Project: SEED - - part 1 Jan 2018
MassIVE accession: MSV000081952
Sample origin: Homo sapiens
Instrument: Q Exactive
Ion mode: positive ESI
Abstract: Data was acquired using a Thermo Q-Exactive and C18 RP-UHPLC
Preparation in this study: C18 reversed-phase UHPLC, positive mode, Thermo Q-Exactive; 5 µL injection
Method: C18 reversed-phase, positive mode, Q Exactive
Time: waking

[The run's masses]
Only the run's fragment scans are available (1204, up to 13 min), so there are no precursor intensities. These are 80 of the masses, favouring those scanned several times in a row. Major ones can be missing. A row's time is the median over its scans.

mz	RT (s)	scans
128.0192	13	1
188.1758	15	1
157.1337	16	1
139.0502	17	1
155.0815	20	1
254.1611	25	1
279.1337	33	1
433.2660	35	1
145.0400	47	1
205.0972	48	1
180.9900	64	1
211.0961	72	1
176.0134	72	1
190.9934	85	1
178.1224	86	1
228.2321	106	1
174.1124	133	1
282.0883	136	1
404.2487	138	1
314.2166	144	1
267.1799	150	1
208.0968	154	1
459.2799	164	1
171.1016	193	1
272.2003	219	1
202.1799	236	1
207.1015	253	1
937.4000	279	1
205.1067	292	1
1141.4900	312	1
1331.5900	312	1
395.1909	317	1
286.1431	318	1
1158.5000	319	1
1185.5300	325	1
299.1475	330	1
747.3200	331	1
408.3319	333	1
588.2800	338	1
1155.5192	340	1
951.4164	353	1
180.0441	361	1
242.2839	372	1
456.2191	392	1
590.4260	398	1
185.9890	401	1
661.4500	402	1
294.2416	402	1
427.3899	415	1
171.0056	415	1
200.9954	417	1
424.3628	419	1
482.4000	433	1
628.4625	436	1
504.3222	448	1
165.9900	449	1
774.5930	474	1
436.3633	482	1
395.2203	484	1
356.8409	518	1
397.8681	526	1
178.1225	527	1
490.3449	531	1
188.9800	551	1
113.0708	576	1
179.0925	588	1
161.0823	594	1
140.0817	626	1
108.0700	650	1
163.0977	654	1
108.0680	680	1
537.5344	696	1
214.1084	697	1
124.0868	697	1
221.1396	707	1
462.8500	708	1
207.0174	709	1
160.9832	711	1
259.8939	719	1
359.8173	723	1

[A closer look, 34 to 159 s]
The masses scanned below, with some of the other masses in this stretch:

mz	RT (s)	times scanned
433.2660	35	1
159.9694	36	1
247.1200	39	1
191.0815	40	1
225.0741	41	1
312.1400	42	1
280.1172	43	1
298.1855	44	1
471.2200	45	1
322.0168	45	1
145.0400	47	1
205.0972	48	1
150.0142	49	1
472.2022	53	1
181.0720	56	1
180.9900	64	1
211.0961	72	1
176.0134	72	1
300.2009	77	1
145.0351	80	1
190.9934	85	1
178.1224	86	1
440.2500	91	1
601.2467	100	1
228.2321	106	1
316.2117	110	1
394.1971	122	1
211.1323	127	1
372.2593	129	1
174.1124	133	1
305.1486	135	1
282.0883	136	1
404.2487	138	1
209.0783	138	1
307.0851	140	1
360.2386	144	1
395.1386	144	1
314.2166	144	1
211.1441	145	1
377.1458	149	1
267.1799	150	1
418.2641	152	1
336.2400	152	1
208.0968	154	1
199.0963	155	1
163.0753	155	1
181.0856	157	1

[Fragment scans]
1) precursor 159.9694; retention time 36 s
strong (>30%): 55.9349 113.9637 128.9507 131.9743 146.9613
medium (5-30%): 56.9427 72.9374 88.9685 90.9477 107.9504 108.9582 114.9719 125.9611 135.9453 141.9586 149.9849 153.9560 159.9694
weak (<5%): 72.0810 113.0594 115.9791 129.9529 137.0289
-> Likely inorganic or metal-containing ion. Confidence 0.80.

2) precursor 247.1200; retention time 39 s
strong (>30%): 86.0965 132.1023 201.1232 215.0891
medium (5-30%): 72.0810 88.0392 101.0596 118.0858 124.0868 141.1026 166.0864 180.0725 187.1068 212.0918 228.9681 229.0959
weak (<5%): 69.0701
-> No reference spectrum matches. No formula scored well. Fragments with one fitting formula: 141.1026 C7H13N2O+, 132.1023 C6H14NO2+, 124.0868 C6H10N3+, 88.0392 C3H6NO2+, 86.0965 C5H12N+. Commonly read as 86.0965 (leucine or isoleucine immonium), though other structures fit.

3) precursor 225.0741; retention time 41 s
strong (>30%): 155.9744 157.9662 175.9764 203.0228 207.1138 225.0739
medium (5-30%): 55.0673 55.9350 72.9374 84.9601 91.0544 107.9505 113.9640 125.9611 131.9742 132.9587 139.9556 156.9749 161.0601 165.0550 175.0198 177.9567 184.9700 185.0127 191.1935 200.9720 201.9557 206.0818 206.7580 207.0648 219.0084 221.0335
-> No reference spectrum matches. No formula scored well. Losses from the precursor: H2O to 207.0648. Fragments with one fitting formula: 91.0544 C7H7+.

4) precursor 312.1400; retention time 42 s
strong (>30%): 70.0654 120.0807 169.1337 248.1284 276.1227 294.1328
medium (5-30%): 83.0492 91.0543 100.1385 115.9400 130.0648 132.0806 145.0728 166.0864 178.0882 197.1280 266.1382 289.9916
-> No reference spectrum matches. No formula scored well. Fragments with one fitting formula: 132.0806 C9H10N+, 130.0648 C9H8N+, 120.0807 C8H10N+, 91.0543 C7H7+, 70.0654 C4H8N+. Commonly read as 120.0807 (phenylalanine immonium), 70.0654 (proline immonium), though other structures fit.

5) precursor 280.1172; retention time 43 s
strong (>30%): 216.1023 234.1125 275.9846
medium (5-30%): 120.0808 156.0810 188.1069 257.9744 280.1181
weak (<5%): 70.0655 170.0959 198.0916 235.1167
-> Peaks explained: 234.1125 C13H16NO3+, 216.1023 C13H14NO2+, 188.1069 C12H14NO+, 156.0810 C11H10N+, 120.0808 C8H10N+. Ion C14H18NO5+, likely [M+H]+ of C14H17NO5; structure open. Confidence 0.72.

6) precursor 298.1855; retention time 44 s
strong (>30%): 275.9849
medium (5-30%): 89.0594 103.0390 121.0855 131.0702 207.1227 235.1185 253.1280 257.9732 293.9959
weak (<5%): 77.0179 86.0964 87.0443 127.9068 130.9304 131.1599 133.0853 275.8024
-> The ion is C12H28NO7+. This scan alone may not settle the call. Much of the strong signal is not assigned to this ion.

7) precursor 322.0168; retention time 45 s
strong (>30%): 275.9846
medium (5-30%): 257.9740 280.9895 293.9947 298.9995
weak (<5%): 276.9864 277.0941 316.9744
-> Likely inorganic or metal-containing ion. Confidence 0.80.

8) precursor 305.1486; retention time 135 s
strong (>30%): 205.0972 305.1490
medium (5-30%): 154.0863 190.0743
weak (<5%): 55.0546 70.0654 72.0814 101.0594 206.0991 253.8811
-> Tentative composition C16H21N2O4+. This spectrum alone may not be enough to confirm it. Confidence 0.55.

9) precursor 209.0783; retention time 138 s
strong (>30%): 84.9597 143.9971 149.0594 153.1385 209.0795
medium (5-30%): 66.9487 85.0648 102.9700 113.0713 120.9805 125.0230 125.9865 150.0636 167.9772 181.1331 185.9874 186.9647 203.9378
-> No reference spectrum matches. No formula scored well. Fragments with one fitting formula: 113.0713 C5H9N2O+, 85.0648 C5H9O+.

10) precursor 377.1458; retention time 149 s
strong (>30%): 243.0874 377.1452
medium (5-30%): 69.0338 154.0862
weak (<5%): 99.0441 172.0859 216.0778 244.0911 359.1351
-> Fragments: 359.1351 C17H19N4O5+, 99.0441 C5H7O2+, 69.0338 C4H5O+. Neutral formula C17H20N4O6 ([M+H]+); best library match Riboflavin, SMILES c12nc(=O)nc(O)c-1nc1cc(C)c(C)cc1n2CC(O)C(O)C(O)CO. Compound class: Pteridines and derivatives.

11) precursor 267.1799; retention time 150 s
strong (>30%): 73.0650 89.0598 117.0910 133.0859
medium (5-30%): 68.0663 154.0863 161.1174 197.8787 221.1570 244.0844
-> Assigned ions: 133.0859 C6H13O3+, 117.0910 C6H13O2+, 89.0598 C4H9O2+, 73.0650 C4H9O+. Tentatively 3,6,9,12,15-Pentaoxaheptadecan-1-ol, CCOCCOCCOCCOCCOCCO (C12H26O6, [M+H]+). Confidence 0.62. Class: Organooxygen compounds.
Candidates for C12H26O6 [M+H]+, with the chance of each: 3,6,9,12,15-Pentaoxaheptadecan-1-ol, CCOCCOCCOCCOCCOCCO: 62% | not listed: 38%

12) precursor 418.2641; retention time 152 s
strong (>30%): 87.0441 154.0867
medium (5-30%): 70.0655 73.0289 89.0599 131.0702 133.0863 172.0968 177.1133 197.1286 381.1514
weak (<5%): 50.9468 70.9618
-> Fragment formulas: 154.0867 C8H12NO2+, 89.0599 C4H9O2+, 87.0441 C4H7O2+. Tentative composition C17H40NO10+. Confidence 0.67.

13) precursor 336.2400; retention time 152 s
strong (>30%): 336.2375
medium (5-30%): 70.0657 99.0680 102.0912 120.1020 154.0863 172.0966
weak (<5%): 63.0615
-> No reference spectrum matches. No formula scored well. Fragments with one fitting formula: 120.1020 C5H14NO2+, 70.0657 C4H8N+. Commonly read as 70.0657 (proline immonium), though other structures fit.

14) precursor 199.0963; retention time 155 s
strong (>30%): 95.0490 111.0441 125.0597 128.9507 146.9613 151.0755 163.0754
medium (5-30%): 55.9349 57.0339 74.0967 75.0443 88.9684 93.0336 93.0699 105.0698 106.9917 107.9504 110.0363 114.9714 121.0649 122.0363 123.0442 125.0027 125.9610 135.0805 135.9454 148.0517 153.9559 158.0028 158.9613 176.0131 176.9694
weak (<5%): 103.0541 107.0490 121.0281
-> Tentatively Guaifenesin, COc1ccccc1OCC(O)CO (C10H14O4, [M+H]+). Confidence 0.65. Class: Phenol ethers.
Candidates for C10H14O4 [M+H]+, with the chance of each: Guaifenesin, COc1ccccc1OCC(O)CO: 65% | 1-(2-methoxyphenoxy)propane-1,1-diol, CCC(O)(O)Oc1ccccc1OC: 4% | 1-(2-methoxyphenoxy)propane-1,2-diol, COc1ccccc1OC(O)C(C)O: 4% | not listed: 27%

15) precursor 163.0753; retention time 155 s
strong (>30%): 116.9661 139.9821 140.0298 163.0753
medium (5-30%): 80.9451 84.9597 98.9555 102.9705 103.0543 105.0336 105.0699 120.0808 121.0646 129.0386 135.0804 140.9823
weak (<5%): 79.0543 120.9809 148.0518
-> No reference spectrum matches. No formula scored well. Losses from the precursor: CO to 135.0804, C2H4O2 to 103.0543. Fragments with one fitting formula: 135.0804 C9H11O+, 105.0699 C8H9+, 103.0543 C8H7+.

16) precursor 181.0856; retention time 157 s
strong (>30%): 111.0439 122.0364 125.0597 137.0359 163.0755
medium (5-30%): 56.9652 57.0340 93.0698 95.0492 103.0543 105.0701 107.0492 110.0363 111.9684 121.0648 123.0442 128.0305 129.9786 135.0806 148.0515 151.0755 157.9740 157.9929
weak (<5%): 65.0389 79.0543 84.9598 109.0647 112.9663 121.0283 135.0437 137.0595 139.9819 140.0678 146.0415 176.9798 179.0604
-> Assigned product ions: 163.0755 C10H11O2+, 125.0597 C7H9O2+, 111.0439 C6H7O2+, 95.0492 C6H7O+. The ion is C10H13O3+. Confidence 1.00.

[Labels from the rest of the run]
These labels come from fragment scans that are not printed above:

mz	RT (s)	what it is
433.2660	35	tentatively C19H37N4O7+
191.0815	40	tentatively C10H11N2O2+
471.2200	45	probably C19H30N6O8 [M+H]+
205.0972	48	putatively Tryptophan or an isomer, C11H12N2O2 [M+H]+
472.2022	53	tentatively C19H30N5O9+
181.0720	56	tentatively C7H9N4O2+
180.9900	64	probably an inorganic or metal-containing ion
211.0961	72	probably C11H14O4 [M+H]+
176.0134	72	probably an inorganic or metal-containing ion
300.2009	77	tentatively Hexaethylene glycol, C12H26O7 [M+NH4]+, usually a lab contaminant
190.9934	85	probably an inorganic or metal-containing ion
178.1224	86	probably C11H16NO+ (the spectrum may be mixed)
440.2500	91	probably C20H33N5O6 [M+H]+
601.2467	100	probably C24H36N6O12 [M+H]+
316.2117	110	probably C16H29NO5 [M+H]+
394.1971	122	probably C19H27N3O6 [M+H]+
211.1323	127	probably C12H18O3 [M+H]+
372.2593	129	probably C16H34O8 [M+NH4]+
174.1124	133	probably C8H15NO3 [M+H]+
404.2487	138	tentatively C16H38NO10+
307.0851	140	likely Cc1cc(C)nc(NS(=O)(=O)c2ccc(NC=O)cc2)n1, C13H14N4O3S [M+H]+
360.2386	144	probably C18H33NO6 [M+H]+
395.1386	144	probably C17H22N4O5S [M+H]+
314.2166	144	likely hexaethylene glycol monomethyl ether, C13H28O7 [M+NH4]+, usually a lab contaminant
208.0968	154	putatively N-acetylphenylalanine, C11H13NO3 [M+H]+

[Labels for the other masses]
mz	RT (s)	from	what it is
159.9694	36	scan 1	probably an inorganic or metal-containing ion
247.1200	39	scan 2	unassigned
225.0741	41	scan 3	unassigned
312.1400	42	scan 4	unassigned
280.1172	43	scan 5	probably C14H17NO5 [M+H]+
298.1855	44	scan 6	probably C12H28NO7+ (the spectrum may be mixed)
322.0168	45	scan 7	probably an inorganic or metal-containing ion
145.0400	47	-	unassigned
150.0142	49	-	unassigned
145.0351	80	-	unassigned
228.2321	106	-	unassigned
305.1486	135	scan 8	tentatively C16H21N2O4+
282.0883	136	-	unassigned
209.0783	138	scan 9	unassigned
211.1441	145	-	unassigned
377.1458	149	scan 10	putatively Riboflavin, C17H20N4O6 [M+H]+
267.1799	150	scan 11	tentatively 3,6,9,12,15-Pentaoxaheptadecan-1-ol, C12H26O6 [M+H]+, usually a lab contaminant
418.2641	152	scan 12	tentatively C17H40NO10+
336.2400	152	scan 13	unassigned
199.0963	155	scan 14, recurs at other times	tentatively Guaifenesin, C10H14O4 [M+H]+ (perhaps background, or a peak's tail)
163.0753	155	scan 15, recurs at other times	unassigned (perhaps background, or a peak's tail)
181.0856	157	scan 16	C10H13O3+